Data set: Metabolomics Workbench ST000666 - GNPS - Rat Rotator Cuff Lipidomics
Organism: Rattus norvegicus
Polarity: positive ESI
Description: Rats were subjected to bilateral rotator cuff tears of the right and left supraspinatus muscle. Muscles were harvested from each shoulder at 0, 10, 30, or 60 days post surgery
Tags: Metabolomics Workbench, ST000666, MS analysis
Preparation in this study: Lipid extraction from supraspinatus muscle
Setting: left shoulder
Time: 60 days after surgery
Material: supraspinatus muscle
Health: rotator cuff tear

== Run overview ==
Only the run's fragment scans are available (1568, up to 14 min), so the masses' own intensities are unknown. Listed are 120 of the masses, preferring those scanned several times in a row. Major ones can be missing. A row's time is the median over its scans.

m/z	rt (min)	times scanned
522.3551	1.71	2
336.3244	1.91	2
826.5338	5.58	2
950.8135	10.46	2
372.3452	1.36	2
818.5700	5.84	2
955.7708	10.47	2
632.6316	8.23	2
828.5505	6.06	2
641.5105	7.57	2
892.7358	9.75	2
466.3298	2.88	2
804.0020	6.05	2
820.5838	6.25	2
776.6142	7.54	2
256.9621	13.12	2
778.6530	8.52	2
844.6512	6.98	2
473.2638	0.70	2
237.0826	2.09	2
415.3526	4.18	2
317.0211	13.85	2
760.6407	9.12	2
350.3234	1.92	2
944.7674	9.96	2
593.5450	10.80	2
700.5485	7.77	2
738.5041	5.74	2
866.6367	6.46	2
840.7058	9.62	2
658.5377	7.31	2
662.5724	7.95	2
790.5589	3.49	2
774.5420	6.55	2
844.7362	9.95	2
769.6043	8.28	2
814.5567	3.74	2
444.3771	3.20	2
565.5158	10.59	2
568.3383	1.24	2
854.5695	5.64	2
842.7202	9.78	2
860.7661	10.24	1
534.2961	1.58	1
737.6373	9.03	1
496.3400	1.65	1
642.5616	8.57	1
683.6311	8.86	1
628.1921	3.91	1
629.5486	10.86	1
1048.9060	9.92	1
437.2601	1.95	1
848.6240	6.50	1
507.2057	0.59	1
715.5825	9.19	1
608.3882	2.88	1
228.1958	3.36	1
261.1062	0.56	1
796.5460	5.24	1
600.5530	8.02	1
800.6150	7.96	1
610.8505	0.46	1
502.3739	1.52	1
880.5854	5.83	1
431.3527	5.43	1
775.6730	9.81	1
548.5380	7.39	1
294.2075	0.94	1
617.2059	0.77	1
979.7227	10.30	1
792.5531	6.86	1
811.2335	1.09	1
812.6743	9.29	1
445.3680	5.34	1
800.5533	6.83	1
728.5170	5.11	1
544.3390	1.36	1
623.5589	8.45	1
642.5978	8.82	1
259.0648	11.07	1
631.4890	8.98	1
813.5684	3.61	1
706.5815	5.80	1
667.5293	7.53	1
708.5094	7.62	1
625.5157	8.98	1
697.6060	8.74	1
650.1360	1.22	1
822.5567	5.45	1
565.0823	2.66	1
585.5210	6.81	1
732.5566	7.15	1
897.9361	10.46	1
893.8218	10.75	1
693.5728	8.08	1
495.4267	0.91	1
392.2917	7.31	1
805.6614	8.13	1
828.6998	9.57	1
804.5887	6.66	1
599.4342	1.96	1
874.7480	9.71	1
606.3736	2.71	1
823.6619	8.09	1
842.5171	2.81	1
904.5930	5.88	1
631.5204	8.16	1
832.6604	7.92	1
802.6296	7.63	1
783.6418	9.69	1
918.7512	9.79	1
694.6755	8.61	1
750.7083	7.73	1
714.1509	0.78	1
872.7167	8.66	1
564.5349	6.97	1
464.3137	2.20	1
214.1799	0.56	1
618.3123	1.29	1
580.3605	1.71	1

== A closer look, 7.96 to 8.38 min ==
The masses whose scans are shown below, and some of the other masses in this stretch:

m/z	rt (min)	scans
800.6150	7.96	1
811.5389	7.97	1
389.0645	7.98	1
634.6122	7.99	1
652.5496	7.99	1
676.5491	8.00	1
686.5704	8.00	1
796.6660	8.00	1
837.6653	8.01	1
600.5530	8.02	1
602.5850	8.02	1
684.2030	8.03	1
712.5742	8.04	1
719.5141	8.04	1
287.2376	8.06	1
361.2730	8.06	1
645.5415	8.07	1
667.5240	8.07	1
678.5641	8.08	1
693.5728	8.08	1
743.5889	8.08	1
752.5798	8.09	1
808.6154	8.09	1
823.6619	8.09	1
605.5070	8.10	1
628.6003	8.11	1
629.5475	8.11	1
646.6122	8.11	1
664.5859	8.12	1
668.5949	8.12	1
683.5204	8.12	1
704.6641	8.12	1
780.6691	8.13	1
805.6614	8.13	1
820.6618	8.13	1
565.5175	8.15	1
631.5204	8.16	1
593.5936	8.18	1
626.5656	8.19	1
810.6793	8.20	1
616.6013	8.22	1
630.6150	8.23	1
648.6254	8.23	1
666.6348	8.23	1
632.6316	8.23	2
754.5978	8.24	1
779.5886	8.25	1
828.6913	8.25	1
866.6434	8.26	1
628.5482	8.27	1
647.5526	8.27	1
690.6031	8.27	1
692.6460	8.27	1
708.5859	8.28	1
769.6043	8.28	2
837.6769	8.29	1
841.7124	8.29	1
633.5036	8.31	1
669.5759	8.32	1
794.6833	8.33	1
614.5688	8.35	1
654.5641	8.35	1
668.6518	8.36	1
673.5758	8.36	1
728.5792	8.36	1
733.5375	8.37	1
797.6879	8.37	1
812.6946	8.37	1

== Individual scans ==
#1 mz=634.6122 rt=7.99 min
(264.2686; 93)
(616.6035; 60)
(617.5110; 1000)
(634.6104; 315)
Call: Tentative composition C41H80NO3+. Much of the strong signal is not assigned to this ion.

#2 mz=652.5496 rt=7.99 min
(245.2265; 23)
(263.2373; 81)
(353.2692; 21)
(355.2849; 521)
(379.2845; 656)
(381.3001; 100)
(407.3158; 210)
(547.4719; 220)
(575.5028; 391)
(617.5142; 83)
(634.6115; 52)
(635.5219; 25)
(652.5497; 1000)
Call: The ion is C39H74NO6+. Class: Glycerolipids.

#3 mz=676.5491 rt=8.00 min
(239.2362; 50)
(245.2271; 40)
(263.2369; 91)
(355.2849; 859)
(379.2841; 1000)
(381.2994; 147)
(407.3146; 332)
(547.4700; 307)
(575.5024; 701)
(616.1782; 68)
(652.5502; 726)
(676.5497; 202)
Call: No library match. Tentative formulas, best first: C41H74NO6+, score 0.87. If right, neutral C41H70O6, [M+NH4]+. Assuming C41H74NO6+: peaks explained: 575.5024 C37H67O4+, 379.2841 C23H39O4+, 355.2849 C21H39O4+.

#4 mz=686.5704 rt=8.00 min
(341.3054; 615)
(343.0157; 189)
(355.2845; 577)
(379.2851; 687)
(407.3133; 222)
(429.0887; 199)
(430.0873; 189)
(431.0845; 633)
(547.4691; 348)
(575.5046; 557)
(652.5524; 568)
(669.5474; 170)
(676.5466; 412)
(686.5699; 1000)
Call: Fragment formulas: 379.2851 C23H39O4+, 355.2845 C21H39O4+, 341.3054 C21H41O3+. Lipid: DG 18:0_22:6 (C43H72O5, [M+NH4]+).

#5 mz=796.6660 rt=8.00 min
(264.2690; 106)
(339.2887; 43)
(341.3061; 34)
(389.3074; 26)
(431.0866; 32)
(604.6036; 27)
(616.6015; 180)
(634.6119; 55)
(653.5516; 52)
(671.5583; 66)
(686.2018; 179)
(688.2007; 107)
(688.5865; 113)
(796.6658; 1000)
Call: Level 3: HexCer 18:1;O2/23:1 | C47H89NO8 | [M+H]+.

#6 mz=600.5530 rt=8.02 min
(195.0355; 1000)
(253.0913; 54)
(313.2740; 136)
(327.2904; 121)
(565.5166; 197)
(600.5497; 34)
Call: Tentative composition C36H74NO5+. Much of the strong signal is not assigned to this ion.

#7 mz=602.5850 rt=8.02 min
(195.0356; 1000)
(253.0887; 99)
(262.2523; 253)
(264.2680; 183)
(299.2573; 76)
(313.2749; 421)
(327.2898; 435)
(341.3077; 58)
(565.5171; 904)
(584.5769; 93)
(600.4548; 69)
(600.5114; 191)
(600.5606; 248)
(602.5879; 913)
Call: The ion is C40H76NO2+. A better scan would help confirm this.

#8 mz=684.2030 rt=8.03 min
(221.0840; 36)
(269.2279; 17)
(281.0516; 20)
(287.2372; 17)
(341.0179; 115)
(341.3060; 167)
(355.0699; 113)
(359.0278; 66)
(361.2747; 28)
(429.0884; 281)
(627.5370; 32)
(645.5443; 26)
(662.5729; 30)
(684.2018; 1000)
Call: Reads as siloxane background ion. A better scan would help confirm this.

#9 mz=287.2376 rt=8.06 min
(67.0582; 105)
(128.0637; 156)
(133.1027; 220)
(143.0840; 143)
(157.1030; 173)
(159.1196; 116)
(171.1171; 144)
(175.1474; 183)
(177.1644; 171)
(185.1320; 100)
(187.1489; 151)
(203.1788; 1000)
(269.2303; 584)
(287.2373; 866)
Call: Tentative composition C20H31O+. A better scan would help confirm this.

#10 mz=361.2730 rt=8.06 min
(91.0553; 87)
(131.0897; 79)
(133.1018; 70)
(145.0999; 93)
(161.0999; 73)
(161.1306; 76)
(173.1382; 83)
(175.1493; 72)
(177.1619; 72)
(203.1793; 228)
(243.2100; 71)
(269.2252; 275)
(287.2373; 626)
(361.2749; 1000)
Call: The ion is C23H37O3+.

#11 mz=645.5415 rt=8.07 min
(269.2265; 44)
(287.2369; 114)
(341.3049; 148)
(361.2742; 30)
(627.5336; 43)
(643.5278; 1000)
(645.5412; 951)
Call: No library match. Tentative formulas, best first: C41H73O5+, score 0.86; C39H74NaO5+, score 0.11. If right, neutral C41H72O5, [M+H]+. Assuming C41H73O5+: fragments: 627.5336 C41H71O4+, 341.3049 C21H41O3+, 287.2369 C20H31O+, 269.2265 C20H29+.

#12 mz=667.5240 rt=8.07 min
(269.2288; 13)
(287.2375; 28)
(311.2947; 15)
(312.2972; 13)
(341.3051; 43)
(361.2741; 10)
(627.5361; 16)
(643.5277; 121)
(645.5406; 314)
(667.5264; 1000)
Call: Tentative composition C41H72NaO5+. This ion alone may not settle the call.

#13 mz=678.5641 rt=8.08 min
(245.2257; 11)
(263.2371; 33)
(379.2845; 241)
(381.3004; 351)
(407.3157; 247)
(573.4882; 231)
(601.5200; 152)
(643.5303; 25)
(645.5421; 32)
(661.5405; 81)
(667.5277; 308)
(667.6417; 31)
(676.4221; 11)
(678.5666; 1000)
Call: Likely formula C41H72O6 ([M+NH4]+, ion C41H76NO6+). Class: Glycerolipids.

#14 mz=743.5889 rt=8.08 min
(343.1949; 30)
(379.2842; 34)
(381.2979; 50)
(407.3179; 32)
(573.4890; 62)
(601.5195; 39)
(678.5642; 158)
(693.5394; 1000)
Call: Tentative composition C45H79N2O6+. This ion alone may not settle the call.

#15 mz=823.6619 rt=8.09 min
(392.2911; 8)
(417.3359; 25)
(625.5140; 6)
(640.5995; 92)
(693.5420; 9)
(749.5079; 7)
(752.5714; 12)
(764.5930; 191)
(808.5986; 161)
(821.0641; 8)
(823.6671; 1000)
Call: Likely formula C46H93N2O6P ([M+Na]+, ion C46H93N2NaO6P+). A better scan would help confirm this.

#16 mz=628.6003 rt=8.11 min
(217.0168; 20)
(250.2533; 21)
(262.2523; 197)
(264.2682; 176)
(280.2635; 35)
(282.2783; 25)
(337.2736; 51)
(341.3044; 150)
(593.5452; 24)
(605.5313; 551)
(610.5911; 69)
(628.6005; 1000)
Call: Fragments: 264.2682 C18H34N+, 262.2523 C18H32N+. The ion is C42H78NO2+.

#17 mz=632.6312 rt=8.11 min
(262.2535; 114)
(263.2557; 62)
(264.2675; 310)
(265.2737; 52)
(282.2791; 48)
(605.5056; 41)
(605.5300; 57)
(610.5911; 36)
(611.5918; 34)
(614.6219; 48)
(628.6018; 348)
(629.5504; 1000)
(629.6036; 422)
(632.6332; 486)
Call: Tentative composition C42H82NO2+. A better scan would help confirm this. Much of the strong signal is not assigned to this ion.

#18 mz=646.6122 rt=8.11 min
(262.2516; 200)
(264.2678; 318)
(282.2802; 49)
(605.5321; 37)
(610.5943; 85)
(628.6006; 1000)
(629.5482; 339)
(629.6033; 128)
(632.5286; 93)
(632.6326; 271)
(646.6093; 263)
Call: Level 3: Cer 42:3;O2 | C42H79NO3 | [M+H]+.

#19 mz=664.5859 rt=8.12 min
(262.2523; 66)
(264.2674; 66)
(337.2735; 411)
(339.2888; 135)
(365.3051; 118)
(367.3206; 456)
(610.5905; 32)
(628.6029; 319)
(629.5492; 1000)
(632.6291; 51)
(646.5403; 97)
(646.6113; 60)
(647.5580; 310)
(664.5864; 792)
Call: Assigned product ions: 629.5492 C41H73O4+, 367.3206 C23H43O3+, 337.2735 C21H37O3+. Lipid: DG 18:2_20:1 (C41H74O5, [M+NH4]+). Chain lengths come from the fragments; sn-positions and double-bond positions are open.

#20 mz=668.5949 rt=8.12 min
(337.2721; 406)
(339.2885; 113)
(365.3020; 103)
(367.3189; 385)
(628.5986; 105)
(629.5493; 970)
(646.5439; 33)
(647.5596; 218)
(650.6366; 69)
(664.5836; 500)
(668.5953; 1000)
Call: Elutes with scan 18, and the two masses fit one molecule, C42H79NO3, as [M+H]+ there and [M+Na]+ here. So this ion is probably C42H79NNaO3+.

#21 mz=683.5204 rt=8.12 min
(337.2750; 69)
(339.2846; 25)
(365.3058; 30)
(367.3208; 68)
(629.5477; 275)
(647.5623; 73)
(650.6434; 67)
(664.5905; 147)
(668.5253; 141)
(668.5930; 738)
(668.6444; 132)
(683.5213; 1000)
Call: Appears at about the same time as scan 13, and the two masses fit one molecule, C41H72O6, as [M+NH4]+ there and [M+Na]+ here. The ion is then C41H72NaO6+.

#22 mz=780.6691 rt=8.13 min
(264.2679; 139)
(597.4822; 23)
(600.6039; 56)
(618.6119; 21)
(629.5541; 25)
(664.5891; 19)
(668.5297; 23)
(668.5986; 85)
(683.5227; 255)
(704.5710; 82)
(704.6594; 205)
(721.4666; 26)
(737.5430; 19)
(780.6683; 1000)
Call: Peaks explained: 704.6594 C45H86NO4+, 668.5986 C44H78NO3+, 664.5891 C41H78NO5+, 264.2679 C18H34N+. Tentative composition C47H90NO7+.

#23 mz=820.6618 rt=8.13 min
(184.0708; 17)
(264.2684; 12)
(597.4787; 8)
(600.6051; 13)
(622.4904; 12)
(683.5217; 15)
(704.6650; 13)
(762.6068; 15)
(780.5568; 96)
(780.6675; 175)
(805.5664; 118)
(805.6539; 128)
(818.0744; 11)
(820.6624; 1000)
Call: The ion is C47H91NNaO8+. This ion alone may not settle the call.

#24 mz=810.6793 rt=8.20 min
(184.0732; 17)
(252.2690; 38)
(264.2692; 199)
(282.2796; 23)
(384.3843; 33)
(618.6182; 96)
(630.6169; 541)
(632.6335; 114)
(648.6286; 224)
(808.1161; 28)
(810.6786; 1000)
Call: Lipid: HexCer 18:1;O2/24:1 (C48H91NO8, [M+H]+).

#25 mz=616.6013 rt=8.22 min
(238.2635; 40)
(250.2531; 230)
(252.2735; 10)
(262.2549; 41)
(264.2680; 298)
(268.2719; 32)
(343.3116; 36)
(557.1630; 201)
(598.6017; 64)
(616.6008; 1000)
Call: Level 4: C41H78NO2+.

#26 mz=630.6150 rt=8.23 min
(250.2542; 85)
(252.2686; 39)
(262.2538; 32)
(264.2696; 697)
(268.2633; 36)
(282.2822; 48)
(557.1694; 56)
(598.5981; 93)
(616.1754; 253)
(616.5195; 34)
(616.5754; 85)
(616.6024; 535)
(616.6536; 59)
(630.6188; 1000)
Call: Tentative composition C42H80NO2+. Class: Sphingolipids.

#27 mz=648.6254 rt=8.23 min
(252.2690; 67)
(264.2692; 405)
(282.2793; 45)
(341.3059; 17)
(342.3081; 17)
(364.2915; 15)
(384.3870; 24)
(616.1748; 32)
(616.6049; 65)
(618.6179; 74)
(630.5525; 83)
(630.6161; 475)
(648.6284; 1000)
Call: Lipid: Cer 18:1;O2/24:1 (C42H81NO3, [M+H]+).

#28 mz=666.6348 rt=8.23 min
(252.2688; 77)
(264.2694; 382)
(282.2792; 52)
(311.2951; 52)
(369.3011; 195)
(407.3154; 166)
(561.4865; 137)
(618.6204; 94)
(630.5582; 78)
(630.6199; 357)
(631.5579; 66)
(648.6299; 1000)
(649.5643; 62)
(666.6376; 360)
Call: [M+H]+ of Cer 42:1;O3, C42H83NO4.

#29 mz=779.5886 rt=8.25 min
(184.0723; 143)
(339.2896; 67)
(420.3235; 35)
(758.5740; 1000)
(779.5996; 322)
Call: Tentative composition C41H84N2O9P+. Much of the strong signal is not assigned to this ion.

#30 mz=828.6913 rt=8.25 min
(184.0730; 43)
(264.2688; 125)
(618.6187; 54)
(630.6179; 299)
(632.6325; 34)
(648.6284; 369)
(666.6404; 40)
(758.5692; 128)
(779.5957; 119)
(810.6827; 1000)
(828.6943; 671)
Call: Peaks explained: 810.6827 C48H92NO8+, 648.6284 C42H82NO3+, 630.6179 C42H80NO2+. The ion is C48H94NO9+. Class: Sphingolipids.

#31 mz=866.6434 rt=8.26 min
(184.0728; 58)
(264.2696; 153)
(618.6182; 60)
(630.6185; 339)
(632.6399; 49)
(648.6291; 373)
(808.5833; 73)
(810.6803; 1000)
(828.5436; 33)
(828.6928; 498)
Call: Likely the lipid HexCer 42:1;O3 (C48H93NO9, [M+K]+). This ion alone may not settle the call.

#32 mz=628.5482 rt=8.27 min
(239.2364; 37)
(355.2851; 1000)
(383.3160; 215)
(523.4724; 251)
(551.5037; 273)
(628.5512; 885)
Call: Assigned ions: 551.5037 C35H67O4+, 523.4724 C33H63O4+, 383.3160 C23H43O4+, 355.2851 C21H39O4+. The ion is C37H74NO6+. Class: Glycerolipids.

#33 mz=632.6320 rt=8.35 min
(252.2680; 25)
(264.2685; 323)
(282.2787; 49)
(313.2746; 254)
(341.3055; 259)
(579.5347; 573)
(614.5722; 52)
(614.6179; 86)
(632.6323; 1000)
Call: The ion is best explained as C42H82NO2+.

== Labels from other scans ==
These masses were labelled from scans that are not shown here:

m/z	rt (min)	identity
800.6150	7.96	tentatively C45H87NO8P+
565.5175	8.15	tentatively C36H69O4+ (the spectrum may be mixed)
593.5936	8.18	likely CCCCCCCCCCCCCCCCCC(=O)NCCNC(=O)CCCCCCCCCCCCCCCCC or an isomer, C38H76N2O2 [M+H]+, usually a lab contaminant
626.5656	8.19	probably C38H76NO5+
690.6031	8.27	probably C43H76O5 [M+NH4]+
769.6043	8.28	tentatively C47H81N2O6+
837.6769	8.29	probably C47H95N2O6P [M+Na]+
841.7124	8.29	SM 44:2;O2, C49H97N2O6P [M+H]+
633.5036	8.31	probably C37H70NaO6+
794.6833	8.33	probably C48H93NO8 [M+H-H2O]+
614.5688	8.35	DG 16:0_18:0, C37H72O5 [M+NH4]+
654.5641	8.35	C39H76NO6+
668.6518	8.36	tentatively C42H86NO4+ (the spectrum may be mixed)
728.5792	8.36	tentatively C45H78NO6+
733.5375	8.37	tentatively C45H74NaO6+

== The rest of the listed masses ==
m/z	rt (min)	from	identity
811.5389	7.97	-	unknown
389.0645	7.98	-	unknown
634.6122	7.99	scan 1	tentatively C41H80NO3+ (the spectrum may be mixed)
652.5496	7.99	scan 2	C39H74NO6+
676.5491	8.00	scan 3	unknown
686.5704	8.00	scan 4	DG 18:0_22:6, C43H72O5 [M+NH4]+
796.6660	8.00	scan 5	HexCer 18:1;O2/23:1, C47H89NO8 [M+H]+
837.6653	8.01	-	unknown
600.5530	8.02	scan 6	tentatively C36H74NO5+ (the spectrum may be mixed)
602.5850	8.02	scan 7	probably C40H76NO2+
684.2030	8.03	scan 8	probably a siloxane background ion
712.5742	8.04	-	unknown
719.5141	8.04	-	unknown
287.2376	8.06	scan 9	tentatively C20H31O+
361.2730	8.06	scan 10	C23H37O3+
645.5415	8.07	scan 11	unknown
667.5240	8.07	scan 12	tentatively C41H72NaO5+
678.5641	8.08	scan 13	probably C41H72O6 [M+NH4]+
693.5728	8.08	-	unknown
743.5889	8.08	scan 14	tentatively C45H79N2O6+
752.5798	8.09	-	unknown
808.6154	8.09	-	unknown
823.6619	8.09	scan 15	probably C46H93N2O6P [M+Na]+
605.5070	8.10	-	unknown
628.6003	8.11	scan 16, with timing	probably [M+H-H2O]+ of the molecule that gives 646.6122 (Cer 42:3;O2)
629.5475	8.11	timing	probably [M+H-H2O]+ of the molecule that gives 664.5859 (DG 18:2_20:1)
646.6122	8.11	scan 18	Cer 42:3;O2, C42H79NO3 [M+H]+
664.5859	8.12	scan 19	DG 18:2_20:1, C41H74O5 [M+NH4]+
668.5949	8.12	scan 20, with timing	probably [M+Na]+ of the molecule that gives 646.6122 (Cer 42:3;O2)
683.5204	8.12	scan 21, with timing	probably [M+Na]+ of the molecule that gives 678.5641 (C41H72O6)
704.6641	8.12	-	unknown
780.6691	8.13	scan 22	tentatively C47H90NO7+
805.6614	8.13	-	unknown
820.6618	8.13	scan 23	probably C47H91NNaO8+
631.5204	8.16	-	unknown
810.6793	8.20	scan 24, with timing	HexCer 18:1;O2/24:1, C48H91NO8 [M+H]+, though it may just be [M+H-H2O]+ of the molecule that gives 866.6434 (likely HexCer 42:1;O3)
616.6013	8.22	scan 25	C41H78NO2+
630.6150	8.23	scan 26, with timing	probably [M+H-H2O]+ of the molecule that gives 648.6254 (Cer 18:1;O2/24:1)
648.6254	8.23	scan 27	Cer 18:1;O2/24:1, C42H81NO3 [M+H]+
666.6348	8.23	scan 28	Cer 42:1;O3, C42H83NO4 [M+H]+
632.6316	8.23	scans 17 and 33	tentatively C42H82NO2+ (the spectrum may be mixed)
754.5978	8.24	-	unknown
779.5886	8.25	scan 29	tentatively C41H84N2O9P+ (the spectrum may be mixed)
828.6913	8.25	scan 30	C48H94NO9+
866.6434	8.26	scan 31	likely HexCer 42:1;O3, C48H93NO9 [M+K]+
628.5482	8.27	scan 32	C37H74NO6+
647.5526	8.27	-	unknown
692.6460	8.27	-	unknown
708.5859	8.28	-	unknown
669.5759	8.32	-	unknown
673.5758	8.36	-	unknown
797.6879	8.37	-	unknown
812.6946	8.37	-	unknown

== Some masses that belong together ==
- At 8.08 min, 2 masses probably come from one molecule, C41H72O6: 678.5641 [M+NH4]+ and 683.5204 [M+Na]+.
- At 8.11 min, 3 masses probably come from one molecule, Cer 42:3;O2 (C42H79NO3): 646.6122 [M+H]+, 668.5949 [M+Na]+ and 628.6003 [M+H-H2O]+.
- At 8.12 min, 2 masses probably come from one molecule, DG 18:2_20:1 (C41H74O5): 664.5859 [M+NH4]+ and 629.5475 [M+H-H2O]+.
- At 8.23 min, 2 masses probably come from one molecule, Cer 18:1;O2/24:1 (C42H81NO3): 648.6254 [M+H]+ and 630.6150 [M+H-H2O]+.